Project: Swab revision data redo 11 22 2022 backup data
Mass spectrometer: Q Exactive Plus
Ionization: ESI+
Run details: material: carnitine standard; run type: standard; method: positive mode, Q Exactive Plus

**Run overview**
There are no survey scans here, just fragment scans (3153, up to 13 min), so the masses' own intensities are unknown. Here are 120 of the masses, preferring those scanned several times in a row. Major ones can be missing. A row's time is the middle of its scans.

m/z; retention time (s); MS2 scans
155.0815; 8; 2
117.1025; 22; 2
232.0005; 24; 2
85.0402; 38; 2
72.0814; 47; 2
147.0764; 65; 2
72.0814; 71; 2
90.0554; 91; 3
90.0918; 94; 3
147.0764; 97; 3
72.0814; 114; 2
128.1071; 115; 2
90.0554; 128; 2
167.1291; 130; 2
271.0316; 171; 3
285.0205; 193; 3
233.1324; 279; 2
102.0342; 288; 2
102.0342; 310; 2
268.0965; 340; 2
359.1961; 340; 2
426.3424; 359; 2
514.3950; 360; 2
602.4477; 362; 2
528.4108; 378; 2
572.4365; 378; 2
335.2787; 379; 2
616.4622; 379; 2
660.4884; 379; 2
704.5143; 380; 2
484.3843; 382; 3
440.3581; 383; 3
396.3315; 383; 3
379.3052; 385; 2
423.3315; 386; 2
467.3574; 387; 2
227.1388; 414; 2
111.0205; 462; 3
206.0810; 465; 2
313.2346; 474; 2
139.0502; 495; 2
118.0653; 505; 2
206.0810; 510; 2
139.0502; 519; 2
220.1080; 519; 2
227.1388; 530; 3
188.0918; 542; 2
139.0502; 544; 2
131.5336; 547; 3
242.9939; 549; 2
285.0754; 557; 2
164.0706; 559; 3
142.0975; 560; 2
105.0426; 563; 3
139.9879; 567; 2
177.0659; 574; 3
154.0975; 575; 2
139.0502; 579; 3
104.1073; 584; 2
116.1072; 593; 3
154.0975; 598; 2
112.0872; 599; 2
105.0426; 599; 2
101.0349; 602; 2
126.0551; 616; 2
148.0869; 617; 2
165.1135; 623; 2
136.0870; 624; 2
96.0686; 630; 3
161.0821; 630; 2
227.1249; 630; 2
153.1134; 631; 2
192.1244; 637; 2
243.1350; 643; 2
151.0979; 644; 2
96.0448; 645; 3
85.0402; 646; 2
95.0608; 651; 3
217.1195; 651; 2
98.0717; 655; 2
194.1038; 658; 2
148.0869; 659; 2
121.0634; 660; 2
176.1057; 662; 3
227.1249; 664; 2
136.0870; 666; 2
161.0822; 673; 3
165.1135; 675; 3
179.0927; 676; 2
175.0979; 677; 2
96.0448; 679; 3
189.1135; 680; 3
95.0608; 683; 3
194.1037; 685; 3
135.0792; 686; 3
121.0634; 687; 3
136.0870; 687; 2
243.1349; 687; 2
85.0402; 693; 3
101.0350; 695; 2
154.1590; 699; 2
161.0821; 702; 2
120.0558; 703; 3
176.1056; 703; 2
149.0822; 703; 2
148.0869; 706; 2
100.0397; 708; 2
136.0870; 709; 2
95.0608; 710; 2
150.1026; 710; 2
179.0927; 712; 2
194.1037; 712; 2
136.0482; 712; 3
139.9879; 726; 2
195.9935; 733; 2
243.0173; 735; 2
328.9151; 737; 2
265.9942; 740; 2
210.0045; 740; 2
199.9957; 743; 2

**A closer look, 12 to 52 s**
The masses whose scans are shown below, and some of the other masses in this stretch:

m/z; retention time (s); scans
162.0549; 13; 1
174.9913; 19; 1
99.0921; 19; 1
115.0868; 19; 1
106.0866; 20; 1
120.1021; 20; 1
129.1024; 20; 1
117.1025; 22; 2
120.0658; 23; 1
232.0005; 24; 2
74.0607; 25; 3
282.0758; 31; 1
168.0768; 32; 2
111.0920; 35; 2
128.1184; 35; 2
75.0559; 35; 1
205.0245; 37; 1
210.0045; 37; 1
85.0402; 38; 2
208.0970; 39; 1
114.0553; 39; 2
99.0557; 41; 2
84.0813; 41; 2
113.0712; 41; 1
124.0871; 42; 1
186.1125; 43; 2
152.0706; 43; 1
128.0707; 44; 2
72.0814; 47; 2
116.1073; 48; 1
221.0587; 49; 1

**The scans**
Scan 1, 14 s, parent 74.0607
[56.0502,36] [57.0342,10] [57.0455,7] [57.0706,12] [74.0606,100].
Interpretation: Tentative composition C3H8NO+.
Peak formulas, by exact mass: 56.0502: C3H6N+ | 57.0342: C3H5O+ | 74.0606: precursor
Structure candidates for C3H7NO [M+H]+, most likely first: 2-aminoprop-2-en-1-ol, C=C(N)CO (0.15) | N-Methylacetamide, CNC(C)=O (0.11) | Propanamide, CCC(N)=O (0.09) | 3-aminoprop-2-en-1-ol, NC=CCO (0.08) | Aminoacetone, CC(=O)CN (0.07) | something else (0.50)

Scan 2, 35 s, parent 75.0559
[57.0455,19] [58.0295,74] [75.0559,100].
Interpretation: Tentative composition C2H7N2O+.
Peak formulas, by exact mass: 57.0455: C2H5N2+ | 58.0295: C2H4NO+ | 75.0559: precursor
Structure candidates for C2H6N2O [M+H]+, most likely first: Acethydrazide, CC(=O)NN (0.18) | 1-hydroxyaziridin-2-amine, NC1CN1O (0.12) | Methylurea, CNC(N)=O (0.06) | 3-aminoaziridin-2-ol, NC1NC1O (0.06) | something else (0.58)

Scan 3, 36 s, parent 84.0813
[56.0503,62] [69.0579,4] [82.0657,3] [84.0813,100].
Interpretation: Ion C5H10N+, likely [M+H]+ of C5H9N; structure open.
Peak formulas, by exact mass: 56.0503: C3H6N+ | 84.0813: precursor
Structure candidates for C5H9N [M+H]+, most likely first: Pentanenitrile, CCCCC#N (0.13) | N-ethylcyclopropen-1-amine, CCNC1=CC1 (0.04) | something else (0.83)

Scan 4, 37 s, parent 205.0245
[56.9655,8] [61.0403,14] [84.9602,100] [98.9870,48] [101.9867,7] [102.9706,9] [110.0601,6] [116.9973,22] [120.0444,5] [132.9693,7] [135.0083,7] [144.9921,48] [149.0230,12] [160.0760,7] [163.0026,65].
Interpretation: Likely calcium adduct ion: CaC3H9N4O4+.

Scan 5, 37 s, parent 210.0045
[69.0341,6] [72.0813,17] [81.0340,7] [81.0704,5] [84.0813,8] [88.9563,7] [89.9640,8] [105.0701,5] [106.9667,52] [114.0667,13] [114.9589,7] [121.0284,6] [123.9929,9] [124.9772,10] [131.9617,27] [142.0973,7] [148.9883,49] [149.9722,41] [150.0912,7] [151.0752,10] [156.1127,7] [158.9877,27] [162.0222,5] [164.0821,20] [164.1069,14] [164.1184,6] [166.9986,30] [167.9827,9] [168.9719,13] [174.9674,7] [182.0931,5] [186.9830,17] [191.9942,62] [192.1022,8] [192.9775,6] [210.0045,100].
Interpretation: Likely inorganic or metal-containing ion.

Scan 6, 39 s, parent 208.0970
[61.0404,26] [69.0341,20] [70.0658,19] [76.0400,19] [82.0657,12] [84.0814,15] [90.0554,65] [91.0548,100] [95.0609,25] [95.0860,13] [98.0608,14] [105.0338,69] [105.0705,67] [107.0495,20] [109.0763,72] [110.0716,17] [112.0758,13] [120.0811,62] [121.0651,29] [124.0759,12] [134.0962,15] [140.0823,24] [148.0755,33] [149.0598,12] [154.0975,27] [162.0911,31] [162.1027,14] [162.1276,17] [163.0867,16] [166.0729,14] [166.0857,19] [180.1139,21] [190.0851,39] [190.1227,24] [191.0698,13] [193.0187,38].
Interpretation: Ion C11H14NO3+, likely [M+H]+ of C11H13NO3; structure open.
Peak formulas, by exact mass: 69.0341: C4H5O+ | 70.0658: C4H8N+ | 76.0400: C2H6NO2+ | 82.0657: C5H8N+ | 84.0814: C5H10N+ | 90.0554: C3H8NO2+ | 91.0548: C7H7+ | 95.0860: C7H11+ | 98.0608: C5H8NO+ | 105.0338: C7H5O+ | 105.0705: C8H9+ | 107.0495: C7H7O+ | 112.0758: C6H10NO+ | 120.0811: C8H10N+ | 121.0651: C8H9O+ | 124.0759: C7H10NO+ | 134.0962: C9H12N+ | 148.0755: C9H10NO+ | 149.0598: C9H9O2+ | 162.0911: C10H12NO+ | 166.0857: C9H12NO2+ | 191.0698: C11H11O3+

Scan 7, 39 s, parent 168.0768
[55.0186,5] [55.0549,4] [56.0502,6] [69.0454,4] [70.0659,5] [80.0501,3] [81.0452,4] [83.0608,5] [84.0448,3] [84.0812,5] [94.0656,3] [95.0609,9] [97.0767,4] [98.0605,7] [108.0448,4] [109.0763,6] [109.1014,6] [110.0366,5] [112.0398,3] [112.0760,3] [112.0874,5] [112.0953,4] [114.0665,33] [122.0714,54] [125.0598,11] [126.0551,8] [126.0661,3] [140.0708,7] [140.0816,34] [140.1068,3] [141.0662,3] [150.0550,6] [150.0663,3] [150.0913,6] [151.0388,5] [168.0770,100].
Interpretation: Ion formula C7H10N3O2+; adduct and structure open.
Peak formulas, by exact mass: 55.0186: C3H3O+ | 55.0549: C4H7+ | 56.0502: C3H6N+ | 69.0454: C3H5N2+ | 70.0659: C4H8N+ | 80.0501: C5H6N+ | 81.0452: C4H5N2+ | 83.0608: C4H7N2+ | 84.0448: C4H6NO+ | 84.0812: C5H10N+ | 94.0656: C6H8N+ | 95.0609: C5H7N2+ | 97.0767: C5H9N2+ | 98.0605: C5H8NO+ | 108.0448: C6H6NO+ | 109.0763: C6H9N2+ | 112.0398: C5H6NO2+ | 112.0760: C6H10NO+ | 112.0874: C5H10N3+ | 114.0665: C4H8N3O+ | 122.0714: C6H8N3+ | 126.0551: C6H8NO2+ | 140.0816: C6H10N3O+ | 141.0662: C6H9N2O2+ | 150.0663: C7H8N3O+ | 168.0770: precursor

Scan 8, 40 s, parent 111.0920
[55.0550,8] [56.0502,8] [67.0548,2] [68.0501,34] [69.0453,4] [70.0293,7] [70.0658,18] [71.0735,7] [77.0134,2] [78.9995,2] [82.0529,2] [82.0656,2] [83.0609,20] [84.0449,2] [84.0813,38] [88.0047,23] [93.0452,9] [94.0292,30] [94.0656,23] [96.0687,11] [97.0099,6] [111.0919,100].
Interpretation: Ion formula C6H11N2+; adduct and structure open.
Peak formulas, by exact mass: 55.0550: C4H7+ | 56.0502: C3H6N+ | 67.0548: C5H7+ | 68.0501: C4H6N+ | 69.0453: C3H5N2+ | 70.0658: C4H8N+ | 82.0656: C5H8N+ | 83.0609: C4H7N2+ | 84.0813: C5H10N+ | 94.0656: C6H8N+ | 111.0919: precursor

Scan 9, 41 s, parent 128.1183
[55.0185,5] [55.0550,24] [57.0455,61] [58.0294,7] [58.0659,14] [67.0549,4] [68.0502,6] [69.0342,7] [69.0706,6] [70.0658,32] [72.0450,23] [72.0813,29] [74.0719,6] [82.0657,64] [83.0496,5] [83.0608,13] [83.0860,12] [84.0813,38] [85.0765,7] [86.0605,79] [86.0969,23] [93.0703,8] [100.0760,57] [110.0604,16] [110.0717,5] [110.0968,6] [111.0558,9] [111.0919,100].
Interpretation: Ion formula C6H14N3+; adduct and structure open.
Peak formulas, by exact mass: 55.0550: C4H7+ | 57.0455: C2H5N2+ | 58.0659: C3H8N+ | 67.0549: C5H7+ | 68.0502: C4H6N+ | 69.0706: C5H9+ | 70.0658: C4H8N+ | 72.0813: C4H10N+ | 82.0657: C5H8N+ | 83.0608: C4H7N2+ | 84.0813: C5H10N+ | 85.0765: C4H9N2+ | 86.0969: C5H12N+ | 111.0919: C6H11N2+

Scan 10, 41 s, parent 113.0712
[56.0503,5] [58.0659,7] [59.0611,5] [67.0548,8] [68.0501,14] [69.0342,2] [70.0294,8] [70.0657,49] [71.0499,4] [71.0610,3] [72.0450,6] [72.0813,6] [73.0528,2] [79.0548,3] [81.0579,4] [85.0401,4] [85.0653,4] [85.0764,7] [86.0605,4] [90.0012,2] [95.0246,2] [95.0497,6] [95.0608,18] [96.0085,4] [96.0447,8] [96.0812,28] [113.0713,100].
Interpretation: Ion formula C5H9N2O+; adduct and structure open.
Peak formulas, by exact mass: 56.0503: C3H6N+ | 58.0659: C3H8N+ | 59.0611: C2H7N2+ | 68.0501: C4H6N+ | 69.0342: C4H5O+ | 70.0294: C3H4NO+ | 70.0657: C4H8N+ | 71.0499: C4H7O+ | 71.0610: C3H7N2+ | 72.0450: C3H6NO+ | 85.0401: C3H5N2O+ | 85.0764: C4H9N2+ | 86.0605: C4H8NO+ | 95.0608: C5H7N2+ | 96.0447: C5H6NO+ | 113.0713: precursor

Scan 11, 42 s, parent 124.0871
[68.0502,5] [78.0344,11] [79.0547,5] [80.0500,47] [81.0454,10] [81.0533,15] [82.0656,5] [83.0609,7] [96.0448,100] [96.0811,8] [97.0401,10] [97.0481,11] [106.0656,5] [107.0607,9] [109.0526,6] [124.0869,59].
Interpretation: Ion formula C6H10N3+; adduct and structure open. This scan alone may not settle the call.

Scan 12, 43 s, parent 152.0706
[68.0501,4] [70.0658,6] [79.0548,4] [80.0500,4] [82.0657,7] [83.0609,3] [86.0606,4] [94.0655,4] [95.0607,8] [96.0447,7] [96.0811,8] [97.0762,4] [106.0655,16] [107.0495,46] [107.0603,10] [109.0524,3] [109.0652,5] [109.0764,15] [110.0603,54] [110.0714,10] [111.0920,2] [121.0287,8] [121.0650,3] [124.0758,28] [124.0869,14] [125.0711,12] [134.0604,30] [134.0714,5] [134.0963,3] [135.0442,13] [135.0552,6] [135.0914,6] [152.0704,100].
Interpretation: Ion formula C8H10NO2+; adduct and structure open.
Peak formulas, by exact mass: 68.0501: C4H6N+ | 70.0658: C4H8N+ | 79.0548: C6H7+ | 80.0500: C5H6N+ | 82.0657: C5H8N+ | 86.0606: C4H8NO+ | 94.0655: C6H8N+ | 96.0447: C5H6NO+ | 96.0811: C6H10N+ | 106.0655: C7H8N+ | 107.0495: C7H7O+ | 109.0652: C7H9O+ | 110.0603: C6H8NO+ | 121.0287: C7H5O2+ | 124.0758: C7H10NO+ | 134.0604: C8H8NO+ | 135.0442: C8H7O2+ | 152.0704: precursor

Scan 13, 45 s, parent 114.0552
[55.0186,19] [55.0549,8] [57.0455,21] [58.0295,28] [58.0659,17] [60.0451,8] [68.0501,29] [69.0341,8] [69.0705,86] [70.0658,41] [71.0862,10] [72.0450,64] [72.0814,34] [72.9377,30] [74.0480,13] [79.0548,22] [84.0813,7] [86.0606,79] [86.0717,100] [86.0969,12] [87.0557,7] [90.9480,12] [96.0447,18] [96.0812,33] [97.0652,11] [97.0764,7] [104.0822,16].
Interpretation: Ion C5H8NO2+, likely [M+H]+ of C5H7NO2; structure open.

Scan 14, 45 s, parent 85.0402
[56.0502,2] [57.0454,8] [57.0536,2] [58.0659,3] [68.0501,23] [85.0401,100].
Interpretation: Ion C3H5N2O+, likely [M+H]+ of C3H4N2O; structure open.

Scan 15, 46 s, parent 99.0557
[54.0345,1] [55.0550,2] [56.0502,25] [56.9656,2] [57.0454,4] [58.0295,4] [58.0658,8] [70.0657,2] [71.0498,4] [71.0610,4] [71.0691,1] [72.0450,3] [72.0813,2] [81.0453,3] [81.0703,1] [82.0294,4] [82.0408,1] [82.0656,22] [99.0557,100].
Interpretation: Ion C4H7N2O+, likely [M+H]+ of C4H6N2O; structure open.
Peak formulas, by exact mass: 54.0345: C3H4N+ | 56.0502: C3H6N+ | 57.0454: C2H5N2+ | 58.0295: C2H4NO+ | 71.0610: C3H7N2+ | 72.0450: C3H6NO+ | 81.0453: C4H5N2+ | 82.0294: C4H4NO+ | 99.0557: precursor

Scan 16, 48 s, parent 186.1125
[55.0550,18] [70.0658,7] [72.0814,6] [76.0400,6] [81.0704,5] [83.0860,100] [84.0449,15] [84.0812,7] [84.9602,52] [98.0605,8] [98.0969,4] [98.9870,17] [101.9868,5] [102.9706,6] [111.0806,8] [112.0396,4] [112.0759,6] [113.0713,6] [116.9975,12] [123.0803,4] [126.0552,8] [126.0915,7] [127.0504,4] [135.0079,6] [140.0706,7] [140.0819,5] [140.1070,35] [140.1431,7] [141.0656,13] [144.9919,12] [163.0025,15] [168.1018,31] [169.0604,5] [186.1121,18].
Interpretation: Ion C9H16NO3+, likely [M+H]+ of C9H15NO3; structure open.
Peak formulas, by exact mass: 55.0550: C4H7+ | 70.0658: C4H8N+ | 72.0814: C4H10N+ | 76.0400: C2H6NO2+ | 81.0704: C6H9+ | 83.0860: C6H11+ | 84.0449: C4H6NO+ | 84.0812: C5H10N+ | 98.0605: C5H8NO+ | 98.0969: C6H12N+ | 111.0806: C7H11O+ | 112.0396: C5H6NO2+ | 112.0759: C6H10NO+ | 123.0803: C8H11O+ | 126.0552: C6H8NO2+ | 126.0915: C7H12NO+ | 140.0706: C7H10NO2+ | 140.1070: C8H14NO+ | 168.1018: C9H14NO2+ | 186.1121: precursor

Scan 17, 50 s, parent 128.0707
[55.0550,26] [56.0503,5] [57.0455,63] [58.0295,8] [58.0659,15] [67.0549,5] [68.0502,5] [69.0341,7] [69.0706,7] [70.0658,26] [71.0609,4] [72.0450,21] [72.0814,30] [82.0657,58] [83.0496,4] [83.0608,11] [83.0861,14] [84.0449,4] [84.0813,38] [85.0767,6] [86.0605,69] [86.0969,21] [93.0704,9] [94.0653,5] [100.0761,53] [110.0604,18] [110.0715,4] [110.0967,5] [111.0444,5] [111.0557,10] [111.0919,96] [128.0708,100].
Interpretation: Ion formula C6H10NO2+; adduct and structure open.
Peak formulas, by exact mass: 55.0550: C4H7+ | 56.0503: C3H6N+ | 58.0295: C2H4NO+ | 58.0659: C3H8N+ | 67.0549: C5H7+ | 68.0502: C4H6N+ | 69.0341: C4H5O+ | 69.0706: C5H9+ | 70.0658: C4H8N+ | 72.0450: C3H6NO+ | 72.0814: C4H10N+ | 82.0657: C5H8N+ | 83.0496: C5H7O+ | 84.0449: C4H6NO+ | 84.0813: C5H10N+ | 86.0605: C4H8NO+ | 100.0761: C5H10NO+ | 110.0604: C6H8NO+ | 111.0444: C6H7O2+ | 128.0708: precursor

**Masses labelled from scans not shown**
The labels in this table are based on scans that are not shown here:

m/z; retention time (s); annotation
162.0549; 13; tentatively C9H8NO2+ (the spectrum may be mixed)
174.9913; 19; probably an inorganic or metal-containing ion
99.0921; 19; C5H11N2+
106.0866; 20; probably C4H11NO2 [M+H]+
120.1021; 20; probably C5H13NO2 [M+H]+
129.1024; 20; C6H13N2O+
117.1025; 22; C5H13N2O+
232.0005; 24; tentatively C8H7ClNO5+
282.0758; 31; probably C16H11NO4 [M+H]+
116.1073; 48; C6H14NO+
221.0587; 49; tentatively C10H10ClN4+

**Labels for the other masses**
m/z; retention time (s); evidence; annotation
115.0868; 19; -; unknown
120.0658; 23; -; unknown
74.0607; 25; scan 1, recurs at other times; tentatively C3H8NO+ (perhaps background, or a peak's tail)
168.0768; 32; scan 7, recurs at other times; C7H10N3O2+ (perhaps background, or a peak's tail)
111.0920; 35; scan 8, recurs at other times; C6H11N2+ (perhaps background, or a peak's tail)
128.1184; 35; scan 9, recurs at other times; C6H14N3+ (perhaps background, or a peak's tail)
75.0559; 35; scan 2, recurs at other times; tentatively C2H7N2O+ (perhaps background, or a peak's tail)
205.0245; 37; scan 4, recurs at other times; probably a calcium adduct ion (perhaps background, or a peak's tail)
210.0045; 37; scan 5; probably an inorganic or metal-containing ion
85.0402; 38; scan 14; probably C3H4N2O [M+H]+
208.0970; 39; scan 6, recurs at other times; probably C11H13NO3 [M+H]+ (perhaps background, or a peak's tail)
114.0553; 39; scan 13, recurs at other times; probably C5H7NO2 [M+H]+ (perhaps background, or a peak's tail)
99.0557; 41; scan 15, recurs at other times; probably C4H6N2O [M+H]+ (perhaps background, or a peak's tail)
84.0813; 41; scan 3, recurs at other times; probably C5H9N [M+H]+ (perhaps background, or a peak's tail)
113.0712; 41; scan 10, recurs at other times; C5H9N2O+ (perhaps background, or a peak's tail)
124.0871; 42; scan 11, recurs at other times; probably C6H10N3+ (perhaps background, or a peak's tail)
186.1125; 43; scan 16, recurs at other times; probably C9H15NO3 [M+H]+ (perhaps background, or a peak's tail)
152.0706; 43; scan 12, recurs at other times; C8H10NO2+ (perhaps background, or a peak's tail)
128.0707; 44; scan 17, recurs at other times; C6H10NO2+ (perhaps background, or a peak's tail)
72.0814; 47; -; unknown